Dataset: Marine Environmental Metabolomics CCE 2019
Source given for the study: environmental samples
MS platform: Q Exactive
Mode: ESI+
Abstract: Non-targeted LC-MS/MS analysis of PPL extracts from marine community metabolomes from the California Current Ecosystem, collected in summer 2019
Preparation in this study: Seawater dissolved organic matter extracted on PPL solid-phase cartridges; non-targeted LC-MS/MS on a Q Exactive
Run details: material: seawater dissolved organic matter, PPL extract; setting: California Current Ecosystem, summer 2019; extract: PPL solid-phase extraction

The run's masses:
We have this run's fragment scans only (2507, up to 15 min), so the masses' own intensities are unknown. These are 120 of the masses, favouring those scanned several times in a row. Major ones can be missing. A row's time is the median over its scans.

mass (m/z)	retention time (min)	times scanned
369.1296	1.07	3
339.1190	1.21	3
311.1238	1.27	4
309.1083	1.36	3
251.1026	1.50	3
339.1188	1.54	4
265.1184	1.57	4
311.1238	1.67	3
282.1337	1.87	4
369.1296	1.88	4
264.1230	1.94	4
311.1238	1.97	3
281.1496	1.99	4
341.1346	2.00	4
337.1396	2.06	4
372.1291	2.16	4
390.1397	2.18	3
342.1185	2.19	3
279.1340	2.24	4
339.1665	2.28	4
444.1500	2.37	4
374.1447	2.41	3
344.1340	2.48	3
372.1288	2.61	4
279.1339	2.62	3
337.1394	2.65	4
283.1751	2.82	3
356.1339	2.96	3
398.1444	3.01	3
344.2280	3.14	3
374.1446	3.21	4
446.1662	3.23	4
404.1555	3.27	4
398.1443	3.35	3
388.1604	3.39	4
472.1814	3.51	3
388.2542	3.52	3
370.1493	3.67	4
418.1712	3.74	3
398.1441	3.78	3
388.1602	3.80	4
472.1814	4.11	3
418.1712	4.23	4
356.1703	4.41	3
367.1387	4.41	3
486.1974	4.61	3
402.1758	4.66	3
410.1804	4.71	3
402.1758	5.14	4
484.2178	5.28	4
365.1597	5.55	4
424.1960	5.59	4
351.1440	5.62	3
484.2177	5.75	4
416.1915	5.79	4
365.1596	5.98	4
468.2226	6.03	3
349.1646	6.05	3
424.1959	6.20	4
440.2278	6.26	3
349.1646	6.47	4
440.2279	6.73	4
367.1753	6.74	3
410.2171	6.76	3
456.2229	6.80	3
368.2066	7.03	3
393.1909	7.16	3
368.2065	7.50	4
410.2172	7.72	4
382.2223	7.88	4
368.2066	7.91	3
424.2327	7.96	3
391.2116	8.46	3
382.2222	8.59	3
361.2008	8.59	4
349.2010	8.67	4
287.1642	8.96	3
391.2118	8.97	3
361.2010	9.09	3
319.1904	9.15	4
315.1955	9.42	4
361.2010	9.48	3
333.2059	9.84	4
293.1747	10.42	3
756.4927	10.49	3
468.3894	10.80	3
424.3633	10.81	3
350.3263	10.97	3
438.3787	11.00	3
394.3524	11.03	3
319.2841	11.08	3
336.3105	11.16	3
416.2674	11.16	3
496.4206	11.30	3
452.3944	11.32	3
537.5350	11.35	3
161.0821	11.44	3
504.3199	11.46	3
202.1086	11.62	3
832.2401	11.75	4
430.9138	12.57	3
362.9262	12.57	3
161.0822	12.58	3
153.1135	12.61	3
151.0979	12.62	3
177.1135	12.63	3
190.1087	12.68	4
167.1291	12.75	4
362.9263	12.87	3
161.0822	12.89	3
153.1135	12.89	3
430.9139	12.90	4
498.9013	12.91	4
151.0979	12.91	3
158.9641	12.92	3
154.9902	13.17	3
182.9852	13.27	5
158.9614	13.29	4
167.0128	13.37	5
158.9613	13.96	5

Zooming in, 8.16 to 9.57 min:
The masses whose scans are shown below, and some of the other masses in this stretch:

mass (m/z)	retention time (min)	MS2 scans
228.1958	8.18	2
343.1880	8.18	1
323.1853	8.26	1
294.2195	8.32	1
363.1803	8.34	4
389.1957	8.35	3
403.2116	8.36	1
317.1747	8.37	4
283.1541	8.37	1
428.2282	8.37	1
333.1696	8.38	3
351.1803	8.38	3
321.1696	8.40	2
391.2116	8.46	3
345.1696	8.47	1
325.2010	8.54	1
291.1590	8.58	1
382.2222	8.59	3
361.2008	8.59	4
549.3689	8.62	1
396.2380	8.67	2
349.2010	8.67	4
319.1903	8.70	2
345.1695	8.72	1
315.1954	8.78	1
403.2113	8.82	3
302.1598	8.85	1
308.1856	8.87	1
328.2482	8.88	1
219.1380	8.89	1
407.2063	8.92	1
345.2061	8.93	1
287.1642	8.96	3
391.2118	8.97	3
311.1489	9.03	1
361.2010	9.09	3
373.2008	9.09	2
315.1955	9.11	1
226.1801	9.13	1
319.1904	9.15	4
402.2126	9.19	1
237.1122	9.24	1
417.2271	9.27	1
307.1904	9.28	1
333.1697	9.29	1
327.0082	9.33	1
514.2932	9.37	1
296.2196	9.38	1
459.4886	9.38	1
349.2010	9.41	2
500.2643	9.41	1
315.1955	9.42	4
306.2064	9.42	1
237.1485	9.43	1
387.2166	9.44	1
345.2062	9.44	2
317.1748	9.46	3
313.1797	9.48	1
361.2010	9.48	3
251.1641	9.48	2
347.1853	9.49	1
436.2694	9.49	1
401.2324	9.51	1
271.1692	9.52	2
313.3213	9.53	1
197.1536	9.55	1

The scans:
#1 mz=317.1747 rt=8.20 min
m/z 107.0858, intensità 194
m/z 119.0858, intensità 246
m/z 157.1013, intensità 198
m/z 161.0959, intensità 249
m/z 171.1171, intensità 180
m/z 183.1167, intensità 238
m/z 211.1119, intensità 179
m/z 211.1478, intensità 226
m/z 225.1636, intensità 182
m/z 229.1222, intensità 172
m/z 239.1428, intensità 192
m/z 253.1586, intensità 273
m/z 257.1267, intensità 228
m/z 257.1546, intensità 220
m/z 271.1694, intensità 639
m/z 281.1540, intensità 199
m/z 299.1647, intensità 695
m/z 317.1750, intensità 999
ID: C19H25O4+; most likely C19H24O4 as [M+H]+. No structure assigned.
Peak assignments: 317.1750 C19H25O4+ (precursor); 299.1647 C19H23O3+ loss of H2O; 281.1540 C19H21O2+ loss of 2 H2O; 271.1694 C18H23O2+ loss of CH2O2; 257.1546 C17H21O2+ loss of C2H4O2; 253.1586 C18H21O+ loss of CH2O2 + H2O; 239.1428 C17H19O+ loss of C2H6O3; 229.1222 C15H17O2+ loss of C4H8O2; 225.1636 C17H21+ loss of C2H4O4; 211.1478 C16H19+; 211.1119 C15H15O+; 183.1167 C14H15+; 171.1171 C13H15+; 161.0959 C11H13O+; 119.0858 C9H11+; 107.0858 C8H11+

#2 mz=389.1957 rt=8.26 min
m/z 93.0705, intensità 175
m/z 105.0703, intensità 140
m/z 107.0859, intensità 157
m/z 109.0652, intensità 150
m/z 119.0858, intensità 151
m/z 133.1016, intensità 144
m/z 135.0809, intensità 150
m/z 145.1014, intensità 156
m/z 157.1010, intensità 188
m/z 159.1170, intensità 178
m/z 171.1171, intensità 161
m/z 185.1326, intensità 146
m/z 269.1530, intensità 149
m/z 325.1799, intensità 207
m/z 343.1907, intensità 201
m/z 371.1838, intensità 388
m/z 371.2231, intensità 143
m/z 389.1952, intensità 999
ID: C22H29O6+; most likely C22H28O6 as [M+H]+. No structure assigned.
Peak assignments: 389.1952 C22H29O6+ (precursor); 343.1907 C21H27O4+ loss of CH2O2; 325.1799 C21H25O3+ loss of CH2O2 + H2O; 185.1326 C14H17+; 171.1171 C13H15+; 159.1170 C12H15+; 135.0809 C9H11O+; 119.0858 C9H11+; 109.0652 C7H9O+; 107.0859 C8H11+; 105.0703 C8H9+; 93.0705 C7H9+

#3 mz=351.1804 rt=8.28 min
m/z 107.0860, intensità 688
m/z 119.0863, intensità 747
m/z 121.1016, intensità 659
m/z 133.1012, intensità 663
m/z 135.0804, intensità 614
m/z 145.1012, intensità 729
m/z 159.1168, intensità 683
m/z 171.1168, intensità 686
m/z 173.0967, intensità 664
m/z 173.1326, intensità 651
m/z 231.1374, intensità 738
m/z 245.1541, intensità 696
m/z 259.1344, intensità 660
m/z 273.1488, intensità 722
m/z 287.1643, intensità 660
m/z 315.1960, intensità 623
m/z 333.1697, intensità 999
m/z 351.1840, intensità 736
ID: C19H27O6+; most likely C19H26O6 as [M+H]+. No structure assigned.
Peak assignments: 351.1840 C19H27O6+ (precursor); 287.1643 C18H23O3+ loss of CH2O2 + H2O; 273.1488 C17H21O3+ loss of C2H6O3; 259.1344 C16H19O3+ loss of C3H8O3; 245.1541 C16H21O2+; 173.1326 C13H17+; 171.1168 C13H15+; 159.1168 C12H15+; 135.0804 C9H11O+; 121.1016 C9H13+; 119.0863 C9H11+; 107.0860 C8H11+

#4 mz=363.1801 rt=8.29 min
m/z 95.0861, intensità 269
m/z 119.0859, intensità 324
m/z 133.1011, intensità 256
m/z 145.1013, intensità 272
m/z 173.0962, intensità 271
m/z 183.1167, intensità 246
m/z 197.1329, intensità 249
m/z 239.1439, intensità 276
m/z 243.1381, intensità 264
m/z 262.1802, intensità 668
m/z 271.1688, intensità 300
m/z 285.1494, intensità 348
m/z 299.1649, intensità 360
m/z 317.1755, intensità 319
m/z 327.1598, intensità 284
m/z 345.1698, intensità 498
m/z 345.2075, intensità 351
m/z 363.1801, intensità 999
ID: C20H27O6+; most likely C20H26O6 as [M+H]+. No structure assigned.
Peak assignments: 363.1801 C20H27O6+ (precursor); 345.1698 C20H25O5+ loss of H2O; 327.1598 C20H23O4+ loss of 2 H2O; 317.1755 C19H25O4+ loss of CH2O2; 299.1649 C19H23O3+ loss of CH2O2 + H2O; 285.1494 C18H21O3+ loss of C2H6O3; 243.1381 C16H19O2+; 239.1439 C17H19O+; 197.1329 C15H17+; 183.1167 C14H15+; 119.0859 C9H11+; 95.0861 C7H11+

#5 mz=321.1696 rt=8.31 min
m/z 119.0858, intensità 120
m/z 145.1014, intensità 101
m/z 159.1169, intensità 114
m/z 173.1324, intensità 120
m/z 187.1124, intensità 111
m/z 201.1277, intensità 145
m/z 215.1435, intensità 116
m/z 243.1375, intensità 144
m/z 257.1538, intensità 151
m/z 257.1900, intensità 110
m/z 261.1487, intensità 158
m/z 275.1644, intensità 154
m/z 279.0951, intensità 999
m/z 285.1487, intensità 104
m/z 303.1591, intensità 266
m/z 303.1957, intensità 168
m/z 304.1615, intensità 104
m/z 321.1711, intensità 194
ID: C18H25O5+; most likely C18H24O5 as [M+H]+. No structure assigned.
Peak assignments: 321.1711 C18H25O5+ (precursor); 303.1591 C18H23O4+ loss of H2O; 285.1487 C18H21O3+ loss of 2 H2O; 275.1644 C17H23O3+ loss of CH2O2; 261.1487 C16H21O3+ loss of C2H4O2; 257.1538 C17H21O2+ loss of CH2O2 + H2O; 215.1435 C15H19O+; 201.1277 C14H17O+; 187.1124 C13H15O+; 173.1324 C13H17+; 159.1169 C12H15+; 119.0858 C9H11+

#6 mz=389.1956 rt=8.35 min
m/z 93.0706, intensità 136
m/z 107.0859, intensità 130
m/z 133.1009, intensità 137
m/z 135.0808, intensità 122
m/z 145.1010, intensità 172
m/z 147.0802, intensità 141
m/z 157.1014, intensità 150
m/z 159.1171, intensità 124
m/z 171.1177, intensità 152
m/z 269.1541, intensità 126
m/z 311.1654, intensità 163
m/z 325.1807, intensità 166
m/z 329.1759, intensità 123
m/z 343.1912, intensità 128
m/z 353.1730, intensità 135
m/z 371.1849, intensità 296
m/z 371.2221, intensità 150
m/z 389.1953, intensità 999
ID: Ion formula C22H29O6+; adduct and structure open.
Peak assignments: 389.1953 C22H29O6+ (precursor); 343.1912 C21H27O4+ loss of CH2O2; 329.1759 C20H25O4+ loss of C2H4O2; 325.1807 C21H25O3+ loss of CH2O2 + H2O; 311.1654 C20H23O3+ loss of C2H6O3; 269.1541 C18H21O2+; 171.1177 C13H15+; 159.1171 C12H15+; 147.0802 C10H11O+; 135.0808 C9H11O+; 107.0859 C8H11+; 93.0706 C7H9+

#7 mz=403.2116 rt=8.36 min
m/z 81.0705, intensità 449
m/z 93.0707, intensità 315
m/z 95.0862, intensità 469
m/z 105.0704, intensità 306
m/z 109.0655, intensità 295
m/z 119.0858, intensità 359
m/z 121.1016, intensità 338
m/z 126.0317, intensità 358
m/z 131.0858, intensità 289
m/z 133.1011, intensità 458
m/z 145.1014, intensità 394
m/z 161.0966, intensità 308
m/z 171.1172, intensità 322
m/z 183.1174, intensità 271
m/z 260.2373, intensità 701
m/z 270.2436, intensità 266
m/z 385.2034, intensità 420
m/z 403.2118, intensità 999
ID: Ion formula C23H31O6+; adduct and structure open.
Peak assignments: 403.2118 C23H31O6+ (precursor); 183.1174 C14H15+; 171.1172 C13H15+; 161.0966 C11H13O+; 131.0858 C10H11+; 126.0317 C6H6O3+•; 121.1016 C9H13+; 119.0858 C9H11+; 109.0655 C7H9O+; 105.0704 C8H9+; 95.0862 C7H11+; 93.0707 C7H9+; 81.0705 C6H9+

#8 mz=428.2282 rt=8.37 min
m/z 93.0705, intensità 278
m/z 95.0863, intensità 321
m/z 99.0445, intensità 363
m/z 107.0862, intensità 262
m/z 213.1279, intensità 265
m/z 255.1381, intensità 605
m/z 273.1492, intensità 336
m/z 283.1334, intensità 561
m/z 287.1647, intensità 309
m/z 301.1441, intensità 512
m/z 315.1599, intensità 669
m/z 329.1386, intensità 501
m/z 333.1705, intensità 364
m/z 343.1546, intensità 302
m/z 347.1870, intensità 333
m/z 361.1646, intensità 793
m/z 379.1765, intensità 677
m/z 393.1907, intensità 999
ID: C21H34NO8+; most likely C21H30O8 as [M+NH4]+. No structure assigned.
Peak assignments: 379.1765 C20H27O7+; 347.1870 C20H27O5+; 343.1546 C20H23O5+; 333.1705 C19H25O5+; 329.1386 C19H21O5+; 315.1599 C19H23O4+; 301.1441 C18H21O4+; 287.1647 C18H23O3+; 283.1334 C18H19O3+; 213.1279 C15H17O+; 107.0862 C8H11+; 99.0445 C5H7O2+; 95.0863 C7H11+; 93.0705 C7H9+

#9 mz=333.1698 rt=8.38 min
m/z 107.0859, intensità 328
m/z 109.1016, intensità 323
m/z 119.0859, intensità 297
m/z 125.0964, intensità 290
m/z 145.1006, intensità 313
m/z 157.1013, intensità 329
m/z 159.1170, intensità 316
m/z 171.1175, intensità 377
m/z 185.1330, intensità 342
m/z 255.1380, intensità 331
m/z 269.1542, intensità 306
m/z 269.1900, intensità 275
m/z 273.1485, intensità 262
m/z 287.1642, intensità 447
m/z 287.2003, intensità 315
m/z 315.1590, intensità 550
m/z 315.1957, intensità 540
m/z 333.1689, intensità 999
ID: Ion formula C19H25O5+; adduct and structure open.
Peak assignments: 333.1689 C19H25O5+ (precursor); 287.1642 C18H23O3+ loss of CH2O2; 273.1485 C17H21O3+ loss of C2H4O2; 269.1542 C18H21O2+ loss of CH2O2 + H2O; 255.1380 C17H19O2+ loss of C2H6O3; 185.1330 C14H17+; 171.1175 C13H15+; 159.1170 C12H15+; 125.0964 C8H13O+; 119.0859 C9H11+; 109.1016 C8H13+; 107.0859 C8H11+

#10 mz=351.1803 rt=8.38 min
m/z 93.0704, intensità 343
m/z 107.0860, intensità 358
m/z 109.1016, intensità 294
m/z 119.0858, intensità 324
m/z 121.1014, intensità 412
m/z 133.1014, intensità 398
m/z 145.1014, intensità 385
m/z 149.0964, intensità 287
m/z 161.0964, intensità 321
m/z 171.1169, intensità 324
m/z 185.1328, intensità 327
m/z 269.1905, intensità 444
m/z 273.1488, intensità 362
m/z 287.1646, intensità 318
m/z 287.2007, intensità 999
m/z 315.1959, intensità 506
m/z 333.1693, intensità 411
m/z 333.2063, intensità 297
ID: C19H27O6+; most likely C19H26O6 as [M+H]+. No structure assigned.
Peak assignments: 287.1646 C18H23O3+ loss of CH2O2 + H2O; 273.1488 C17H21O3+ loss of C2H6O3; 185.1328 C14H17+; 171.1169 C13H15+; 161.0964 C11H13O+; 149.0964 C10H13O+; 121.1014 C9H13+; 119.0858 C9H11+; 109.1016 C8H13+; 107.0860 C8H11+; 93.0704 C7H9+

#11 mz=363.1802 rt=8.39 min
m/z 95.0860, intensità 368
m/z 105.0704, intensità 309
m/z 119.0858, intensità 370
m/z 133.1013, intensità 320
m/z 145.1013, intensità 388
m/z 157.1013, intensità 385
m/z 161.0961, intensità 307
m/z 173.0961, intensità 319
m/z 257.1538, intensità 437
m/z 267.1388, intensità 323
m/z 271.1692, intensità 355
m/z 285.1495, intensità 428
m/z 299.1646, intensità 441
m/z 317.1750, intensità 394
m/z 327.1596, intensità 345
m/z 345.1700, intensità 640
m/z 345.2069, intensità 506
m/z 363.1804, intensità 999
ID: C20H27O6+; most likely C20H26O6 as [M+H]+. No structure assigned.
Peak assignments: 363.1804 C20H27O6+ (precursor); 345.1700 C20H25O5+ loss of H2O; 327.1596 C20H23O4+ loss of 2 H2O; 317.1750 C19H25O4+ loss of CH2O2; 299.1646 C19H23O3+ loss of CH2O2 + H2O; 285.1495 C18H21O3+ loss of C2H6O3; 271.1692 C18H23O2+ loss of C2H4O4; 267.1388 C18H19O2+; 257.1538 C17H21O2+; 161.0961 C11H13O+; 119.0858 C9H11+; 105.0704 C8H9+; 95.0860 C7H11+

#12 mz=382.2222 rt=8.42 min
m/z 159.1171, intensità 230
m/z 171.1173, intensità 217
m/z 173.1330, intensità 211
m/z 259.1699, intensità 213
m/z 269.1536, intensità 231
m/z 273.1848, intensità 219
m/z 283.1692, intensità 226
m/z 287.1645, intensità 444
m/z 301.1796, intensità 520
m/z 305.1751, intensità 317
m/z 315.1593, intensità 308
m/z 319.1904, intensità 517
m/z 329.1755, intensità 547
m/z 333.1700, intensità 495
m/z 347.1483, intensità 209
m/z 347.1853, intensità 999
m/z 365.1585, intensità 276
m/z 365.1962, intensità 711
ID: C20H32NO6+; most likely C20H28O6 as [M+NH4]+. No structure assigned.
Peak assignments: 365.1962 C20H29O6+ loss of NH3; 333.1700 C19H25O5+; 329.1755 C20H25O4+ loss of 2 H2O + NH3; 315.1593 C19H23O4+; 305.1751 C18H25O4+ loss of C2H7NO2; 287.1645 C18H23O3+; 283.1692 C19H23O2+; 273.1848 C18H25O2+; 269.1536 C18H21O2+; 259.1699 C17H23O2+; 173.1330 C13H17+; 171.1173 C13H15+; 159.1171 C12H15+

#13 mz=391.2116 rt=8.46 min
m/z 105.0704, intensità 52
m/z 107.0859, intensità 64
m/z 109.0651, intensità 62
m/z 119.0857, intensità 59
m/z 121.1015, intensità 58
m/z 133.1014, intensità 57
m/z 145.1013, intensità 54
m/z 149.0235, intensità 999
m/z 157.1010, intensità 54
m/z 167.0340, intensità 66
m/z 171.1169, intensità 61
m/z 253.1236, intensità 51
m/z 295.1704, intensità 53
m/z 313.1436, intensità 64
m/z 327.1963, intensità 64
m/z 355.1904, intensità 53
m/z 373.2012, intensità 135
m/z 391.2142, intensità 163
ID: Ion formula C22H31O6+; adduct and structure open. This scan alone may not settle the call.
Peak assignments: 391.2142 C22H31O6+ (precursor); 373.2012 C22H29O5+ loss of H2O; 327.1963 C21H27O3+ loss of CH2O2 + H2O; 313.1436 C19H21O4+; 295.1704 C20H23O2+; 171.1169 C13H15+; 167.0340 C8H7O4+; 149.0235 C8H5O3+; 121.1015 C9H13+; 119.0857 C9H11+; 109.0651 C7H9O+; 107.0859 C8H11+; 105.0704 C8H9+

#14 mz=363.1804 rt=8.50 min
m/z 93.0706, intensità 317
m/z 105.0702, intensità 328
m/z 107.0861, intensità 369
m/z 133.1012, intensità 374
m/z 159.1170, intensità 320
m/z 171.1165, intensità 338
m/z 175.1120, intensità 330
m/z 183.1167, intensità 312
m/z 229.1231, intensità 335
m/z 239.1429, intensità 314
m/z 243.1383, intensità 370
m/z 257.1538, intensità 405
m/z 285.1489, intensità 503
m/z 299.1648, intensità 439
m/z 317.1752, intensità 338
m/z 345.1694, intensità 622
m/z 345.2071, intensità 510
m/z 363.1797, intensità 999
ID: C20H27O6+; most likely C20H26O6 as [M+H]+. No structure assigned.
Peak assignments: 363.1797 C20H27O6+ (precursor); 317.1752 C19H25O4+ loss of CH2O2; 299.1648 C19H23O3+ loss of CH2O2 + H2O; 285.1489 C18H21O3+ loss of C2H6O3; 257.1538 C17H21O2+; 243.1383 C16H19O2+; 239.1429 C17H19O+; 229.1231 C15H17O2+; 183.1167 C14H15+; 175.1120 C12H15O+; 171.1165 C13H15+; 159.1170 C12H15+; 107.0861 C8H11+; 105.0702 C8H9+; 93.0706 C7H9+

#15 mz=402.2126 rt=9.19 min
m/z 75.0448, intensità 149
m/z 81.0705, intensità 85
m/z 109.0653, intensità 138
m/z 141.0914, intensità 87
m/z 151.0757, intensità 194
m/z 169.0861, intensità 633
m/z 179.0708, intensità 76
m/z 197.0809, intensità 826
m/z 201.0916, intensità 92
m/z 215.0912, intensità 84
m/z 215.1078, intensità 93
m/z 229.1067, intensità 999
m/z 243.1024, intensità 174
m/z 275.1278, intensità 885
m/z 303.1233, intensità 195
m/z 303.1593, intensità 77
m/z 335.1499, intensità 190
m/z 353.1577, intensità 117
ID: C19H32NO8+; most likely C19H28O8 as [M+NH4]+. No structure assigned.
Peak assignments: 335.1499 C18H23O6+; 303.1593 C18H23O4+; 303.1233 C17H19O5+; 275.1278 C16H19O4+; 215.1078 C14H15O2+; 215.0912 C10H15O5+; 201.0916 C13H13O2+; 197.0809 C10H13O4+; 179.0708 C10H11O3+; 169.0861 C9H13O3+; 151.0757 C9H11O2+; 141.0914 C8H13O2+; 109.0653 C7H9O+; 81.0705 C6H9+; 75.0448 C3H7O2+

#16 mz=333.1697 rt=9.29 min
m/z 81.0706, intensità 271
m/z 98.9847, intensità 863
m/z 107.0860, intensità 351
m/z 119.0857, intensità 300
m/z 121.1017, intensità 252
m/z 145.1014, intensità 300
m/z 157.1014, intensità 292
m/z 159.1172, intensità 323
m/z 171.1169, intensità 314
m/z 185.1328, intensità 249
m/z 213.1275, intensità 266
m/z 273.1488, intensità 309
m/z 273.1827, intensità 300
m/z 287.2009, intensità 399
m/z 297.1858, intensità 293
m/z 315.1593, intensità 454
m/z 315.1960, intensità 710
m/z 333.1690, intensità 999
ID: Ion formula C19H25O5+; adduct and structure open. This scan alone may not settle the call.
Peak assignments: 333.1690 C19H25O5+ (precursor); 315.1593 C19H23O4+ loss of H2O; 273.1488 C17H21O3+ loss of C2H4O2; 213.1275 C15H17O+; 185.1328 C14H17+; 171.1169 C13H15+; 159.1172 C12H15+; 121.1017 C9H13+; 119.0857 C9H11+; 107.0860 C8H11+; 81.0706 C6H9+

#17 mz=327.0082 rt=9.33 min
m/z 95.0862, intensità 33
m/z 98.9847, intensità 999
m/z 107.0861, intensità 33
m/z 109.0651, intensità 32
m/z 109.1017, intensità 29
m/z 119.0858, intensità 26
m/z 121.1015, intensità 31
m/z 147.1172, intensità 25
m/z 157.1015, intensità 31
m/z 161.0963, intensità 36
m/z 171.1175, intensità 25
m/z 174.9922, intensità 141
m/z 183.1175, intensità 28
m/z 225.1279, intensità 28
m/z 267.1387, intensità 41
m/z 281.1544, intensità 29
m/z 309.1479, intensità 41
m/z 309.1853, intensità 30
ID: Best ion formula, uncertain: C9H19Cl3O4P+. This scan alone may not settle the call.

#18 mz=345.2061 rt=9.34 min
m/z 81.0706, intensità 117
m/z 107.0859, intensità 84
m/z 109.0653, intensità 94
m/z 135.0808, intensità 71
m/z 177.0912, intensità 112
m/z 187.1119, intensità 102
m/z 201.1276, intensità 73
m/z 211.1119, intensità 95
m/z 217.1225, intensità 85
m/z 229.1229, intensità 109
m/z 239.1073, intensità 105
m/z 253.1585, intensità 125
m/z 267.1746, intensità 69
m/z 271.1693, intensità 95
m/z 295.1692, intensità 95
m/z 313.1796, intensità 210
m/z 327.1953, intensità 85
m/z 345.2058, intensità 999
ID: Ion formula C21H29O4+; adduct and structure open.
Peak assignments: 345.2058 C21H29O4+ (precursor); 271.1693 C18H23O2+ loss of C3H6O2; 267.1746 C19H23O+ loss of C2H6O3; 253.1585 C18H21O+ loss of C3H8O3; 229.1229 C15H17O2+; 217.1225 C14H17O2+; 211.1119 C15H15O+; 201.1276 C14H17O+; 187.1119 C13H15O+; 177.0912 C11H13O2+; 135.0808 C9H11O+; 109.0653 C7H9O+; 107.0859 C8H11+; 81.0706 C6H9+

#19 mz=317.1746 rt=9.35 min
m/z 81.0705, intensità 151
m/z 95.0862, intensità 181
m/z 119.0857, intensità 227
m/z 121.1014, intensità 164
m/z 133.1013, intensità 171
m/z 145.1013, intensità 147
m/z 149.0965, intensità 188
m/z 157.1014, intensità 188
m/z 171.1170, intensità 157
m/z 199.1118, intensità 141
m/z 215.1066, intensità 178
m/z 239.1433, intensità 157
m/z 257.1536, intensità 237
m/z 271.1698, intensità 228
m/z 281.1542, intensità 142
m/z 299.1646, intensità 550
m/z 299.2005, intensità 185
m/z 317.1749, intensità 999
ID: C19H25O4+; most likely C19H24O4 as [M+H]+. No structure assigned.
Peak assignments: 317.1749 C19H25O4+ (precursor); 299.1646 C19H23O3+ loss of H2O; 281.1542 C19H21O2+ loss of 2 H2O; 271.1698 C18H23O2+ loss of CH2O2; 257.1536 C17H21O2+ loss of C2H4O2; 239.1433 C17H19O+ loss of C2H6O3; 215.1066 C14H15O2+; 199.1118 C14H15O+; 171.1170 C13H15+; 149.0965 C10H13O+; 121.1014 C9H13+; 119.0857 C9H11+; 95.0862 C7H11+; 81.0705 C6H9+

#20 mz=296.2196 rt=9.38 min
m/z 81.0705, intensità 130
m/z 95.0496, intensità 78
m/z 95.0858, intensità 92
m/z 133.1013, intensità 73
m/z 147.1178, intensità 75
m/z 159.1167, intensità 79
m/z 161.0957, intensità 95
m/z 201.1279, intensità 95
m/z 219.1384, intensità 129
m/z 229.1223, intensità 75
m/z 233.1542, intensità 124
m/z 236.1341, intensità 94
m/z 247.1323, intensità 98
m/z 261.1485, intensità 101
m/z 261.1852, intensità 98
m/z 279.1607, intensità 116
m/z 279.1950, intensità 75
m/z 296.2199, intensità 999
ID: Ion formula C15H31NNaO3+; adduct and structure open. Another ion of the same compound would help confirm this.

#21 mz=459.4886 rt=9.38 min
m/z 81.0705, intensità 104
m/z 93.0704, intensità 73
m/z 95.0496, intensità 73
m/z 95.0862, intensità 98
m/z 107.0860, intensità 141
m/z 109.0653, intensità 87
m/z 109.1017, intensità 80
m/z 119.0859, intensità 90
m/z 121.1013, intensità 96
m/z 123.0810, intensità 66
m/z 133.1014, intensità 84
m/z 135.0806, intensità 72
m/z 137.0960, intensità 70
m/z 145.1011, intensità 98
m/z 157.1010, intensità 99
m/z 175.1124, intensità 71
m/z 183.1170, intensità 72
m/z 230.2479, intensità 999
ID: Best ion formula, uncertain: C28H63N2O2+.
Peak assignments: 230.2479 C14H32NO+; 121.1013 C9H13+; 109.1017 C8H13+; 107.0860 C8H11+; 95.0862 C7H11+; 93.0704 C7H9+; 81.0705 C6H9+

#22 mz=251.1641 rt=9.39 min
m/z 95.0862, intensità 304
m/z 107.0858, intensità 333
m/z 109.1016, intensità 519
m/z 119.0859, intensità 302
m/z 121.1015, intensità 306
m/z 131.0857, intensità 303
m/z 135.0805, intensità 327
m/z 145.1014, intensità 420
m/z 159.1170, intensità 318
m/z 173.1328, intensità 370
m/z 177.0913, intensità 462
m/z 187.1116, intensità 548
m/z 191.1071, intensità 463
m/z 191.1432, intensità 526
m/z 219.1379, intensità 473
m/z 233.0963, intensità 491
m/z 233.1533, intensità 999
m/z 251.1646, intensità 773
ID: C15H23O3+; most likely C15H22O3 as [M+H]+. No structure assigned.
Peak assignments: 251.1646 C15H23O3+ (precursor); 219.1379 C14H19O2+ loss of CH4O; 191.1432 C13H19O+ loss of C2H4O2; 191.1071 C12H15O2+ loss of C3H8O; 187.1116 C13H15O+; 177.0913 C11H13O2+ loss of C4H10O; 173.1328 C13H17+ loss of C2H6O3; 159.1170 C12H15+ loss of C3H8O3; 135.0805 C9H11O+; 131.0857 C10H11+; 121.1015 C9H13+; 119.0859 C9H11+; 109.1016 C8H13+; 107.0858 C8H11+; 95.0862 C7H11+

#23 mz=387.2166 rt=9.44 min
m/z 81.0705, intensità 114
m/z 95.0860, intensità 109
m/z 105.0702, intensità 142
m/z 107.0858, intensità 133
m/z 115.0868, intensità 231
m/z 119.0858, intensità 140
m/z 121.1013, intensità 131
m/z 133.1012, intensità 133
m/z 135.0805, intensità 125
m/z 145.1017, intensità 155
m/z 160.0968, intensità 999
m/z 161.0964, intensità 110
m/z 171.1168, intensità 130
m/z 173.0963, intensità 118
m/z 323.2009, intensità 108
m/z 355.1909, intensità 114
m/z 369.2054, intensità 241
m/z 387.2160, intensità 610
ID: Ion formula C23H31O5+; adduct and structure open.
Peak assignments: 387.2160 C23H31O5+ (precursor); 355.1909 C22H27O4+ loss of CH4O; 323.2009 C22H27O2+ loss of CH2O2 + H2O; 171.1168 C13H15+; 161.0964 C11H13O+; 135.0805 C9H11O+; 121.1013 C9H13+; 119.0858 C9H11+; 107.0858 C8H11+; 105.0702 C8H9+; 95.0860 C7H11+; 81.0705 C6H9+

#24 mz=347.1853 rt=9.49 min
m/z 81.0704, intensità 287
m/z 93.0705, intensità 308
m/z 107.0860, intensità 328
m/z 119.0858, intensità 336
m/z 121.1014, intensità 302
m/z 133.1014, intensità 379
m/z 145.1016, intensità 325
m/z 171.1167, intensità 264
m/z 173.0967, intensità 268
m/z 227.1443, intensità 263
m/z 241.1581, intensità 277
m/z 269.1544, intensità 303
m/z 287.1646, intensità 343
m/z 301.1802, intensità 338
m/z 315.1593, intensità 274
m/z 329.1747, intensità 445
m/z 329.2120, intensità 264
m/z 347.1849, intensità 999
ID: Ion formula C20H27O5+; adduct and structure open.
Peak assignments: 347.1849 C20H27O5+ (precursor); 315.1593 C19H23O4+ loss of CH4O; 301.1802 C19H25O3+ loss of CH2O2; 287.1646 C18H23O3+ loss of C2H4O2; 269.1544 C18H21O2+ loss of C2H6O3; 227.1443 C16H19O+; 171.1167 C13H15+; 121.1014 C9H13+; 119.0858 C9H11+; 107.0860 C8H11+; 93.0705 C7H9+; 81.0704 C6H9+

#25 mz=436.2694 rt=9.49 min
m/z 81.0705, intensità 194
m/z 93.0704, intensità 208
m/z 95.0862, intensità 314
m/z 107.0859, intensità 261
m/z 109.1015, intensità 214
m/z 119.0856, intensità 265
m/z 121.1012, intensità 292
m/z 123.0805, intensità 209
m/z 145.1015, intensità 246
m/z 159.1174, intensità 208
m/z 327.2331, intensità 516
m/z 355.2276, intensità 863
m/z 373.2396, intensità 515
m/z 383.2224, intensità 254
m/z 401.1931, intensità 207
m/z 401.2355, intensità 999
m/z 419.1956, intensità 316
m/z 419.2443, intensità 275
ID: C24H38NO6+; most likely C24H34O6 as [M+NH4]+. No structure assigned.
Peak assignments: 419.2443 C24H35O6+ loss of NH3; 383.2224 C24H31O4+ loss of 2 H2O + NH3; 373.2396 C23H33O4+ loss of CH5NO2; 355.2276 C23H31O3+; 327.2331 C22H31O2+; 159.1174 C12H15+; 123.0805 C8H11O+; 121.1012 C9H13+; 119.0856 C9H11+; 109.1015 C8H13+; 107.0859 C8H11+; 95.0862 C7H11+; 93.0704 C7H9+; 81.0705 C6H9+
Candidates for C24H34O6 [M+NH4]+, with the chance of each: CC(C)C1=CC23CCC4C(C)(C(=O)O)CCCC4(C)C2CC1C(C(=O)O)C3C(=O)O (0.15); CC(C)C1=CC23CCC4C(C)(C(=O)O)CCCC4(C)C2CC1C(OC=O)C3C(=O)O (0.04); none of these (0.81)

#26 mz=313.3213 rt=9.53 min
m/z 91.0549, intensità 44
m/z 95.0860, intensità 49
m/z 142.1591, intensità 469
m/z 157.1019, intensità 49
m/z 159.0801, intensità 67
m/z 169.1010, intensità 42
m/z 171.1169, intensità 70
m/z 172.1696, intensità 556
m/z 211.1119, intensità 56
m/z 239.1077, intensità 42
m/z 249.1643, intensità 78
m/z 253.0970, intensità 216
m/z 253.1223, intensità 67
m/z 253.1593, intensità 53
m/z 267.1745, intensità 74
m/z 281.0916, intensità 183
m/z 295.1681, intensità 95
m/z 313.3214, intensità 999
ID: C19H41N2O+; most likely C19H40N2O as [M+H]+. No structure assigned.
Peak assignments: 313.3214 C19H41N2O+ (precursor); 172.1696 C10H22NO+; 142.1591 C9H20N+; 95.0860 C7H11+; 91.0549 C7H7+

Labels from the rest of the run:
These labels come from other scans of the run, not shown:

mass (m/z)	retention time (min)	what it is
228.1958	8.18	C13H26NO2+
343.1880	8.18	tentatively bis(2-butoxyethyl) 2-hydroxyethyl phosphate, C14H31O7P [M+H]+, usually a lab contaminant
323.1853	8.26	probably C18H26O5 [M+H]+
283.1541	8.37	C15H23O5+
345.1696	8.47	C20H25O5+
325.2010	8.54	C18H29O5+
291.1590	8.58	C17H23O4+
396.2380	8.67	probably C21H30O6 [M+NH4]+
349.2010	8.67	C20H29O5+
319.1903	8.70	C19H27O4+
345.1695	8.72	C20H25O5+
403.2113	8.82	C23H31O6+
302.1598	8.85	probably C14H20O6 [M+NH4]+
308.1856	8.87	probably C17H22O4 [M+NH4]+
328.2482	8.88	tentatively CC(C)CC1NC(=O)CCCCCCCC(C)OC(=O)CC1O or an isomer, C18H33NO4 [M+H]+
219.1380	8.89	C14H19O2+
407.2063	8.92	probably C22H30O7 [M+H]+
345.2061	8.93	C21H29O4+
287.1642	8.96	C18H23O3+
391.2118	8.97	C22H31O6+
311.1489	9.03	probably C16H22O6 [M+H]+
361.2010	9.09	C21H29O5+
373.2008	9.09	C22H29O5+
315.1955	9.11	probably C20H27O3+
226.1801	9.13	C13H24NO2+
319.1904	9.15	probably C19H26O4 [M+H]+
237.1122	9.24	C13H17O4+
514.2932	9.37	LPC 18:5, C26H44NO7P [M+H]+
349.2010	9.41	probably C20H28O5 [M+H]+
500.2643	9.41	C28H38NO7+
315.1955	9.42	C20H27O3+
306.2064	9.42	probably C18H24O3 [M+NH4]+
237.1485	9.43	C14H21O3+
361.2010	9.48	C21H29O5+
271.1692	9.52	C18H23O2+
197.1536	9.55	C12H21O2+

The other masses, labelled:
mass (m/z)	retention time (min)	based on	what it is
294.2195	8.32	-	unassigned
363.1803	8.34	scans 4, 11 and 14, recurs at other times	probably C20H26O6 [M+H]+ (perhaps background, or a peak's tail)
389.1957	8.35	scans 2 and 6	probably C22H28O6 [M+H]+
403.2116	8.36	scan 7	C23H31O6+
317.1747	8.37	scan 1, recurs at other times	probably C19H24O4 [M+H]+ (perhaps background, or a peak's tail)
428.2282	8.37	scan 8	probably C21H30O8 [M+NH4]+
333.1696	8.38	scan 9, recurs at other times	C19H25O5+ (perhaps background, or a peak's tail)
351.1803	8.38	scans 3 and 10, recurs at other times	probably C19H26O6 [M+H]+ (perhaps background, or a peak's tail)
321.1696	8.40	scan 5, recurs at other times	probably C18H24O5 [M+H]+ (perhaps background, or a peak's tail)
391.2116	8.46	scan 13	probably C22H31O6+
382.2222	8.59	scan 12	probably C20H28O6 [M+NH4]+
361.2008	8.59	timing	probably [M+H-H2O]+ of the molecule that gives 396.2380 (C21H30O6)
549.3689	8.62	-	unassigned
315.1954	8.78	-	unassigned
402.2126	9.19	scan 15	probably C19H28O8 [M+NH4]+
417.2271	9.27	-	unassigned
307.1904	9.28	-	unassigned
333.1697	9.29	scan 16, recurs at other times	probably C19H25O5+ (perhaps background, or a peak's tail)
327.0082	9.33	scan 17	tentatively C9H19Cl3O4P+
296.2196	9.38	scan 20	probably C15H31NNaO3+
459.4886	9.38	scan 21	tentatively C28H63N2O2+
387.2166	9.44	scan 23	C23H31O5+
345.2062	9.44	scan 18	C21H29O4+
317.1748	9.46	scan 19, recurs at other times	probably C19H24O4 [M+H]+ (perhaps background, or a peak's tail)
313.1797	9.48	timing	probably [M+H-2H2O]+ of the molecule that gives 349.2010 (C20H28O5)
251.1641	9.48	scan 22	probably C15H22O3 [M+H]+
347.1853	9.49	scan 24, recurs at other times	C20H27O5+ (perhaps background, or a peak's tail)
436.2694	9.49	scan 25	probably C24H34O6 [M+NH4]+
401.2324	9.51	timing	probably [M+H-H2O]+ of the molecule that gives 436.2694 (C24H34O6)
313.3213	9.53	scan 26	probably C19H40N2O [M+H]+

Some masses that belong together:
- At 8.67 min, 2 masses probably come from one molecule, C21H30O6: 396.2380 [M+NH4]+ and 361.2008 [M+H-H2O]+.
- At 9.41 min, 2 masses probably come from one molecule, C20H28O5: 349.2010 [M+H]+ and 313.1797 [M+H-2H2O]+.
- At 9.49 min, 2 masses probably come from one molecule, C24H34O6: 436.2694 [M+NH4]+ and 401.2324 [M+H-H2O]+.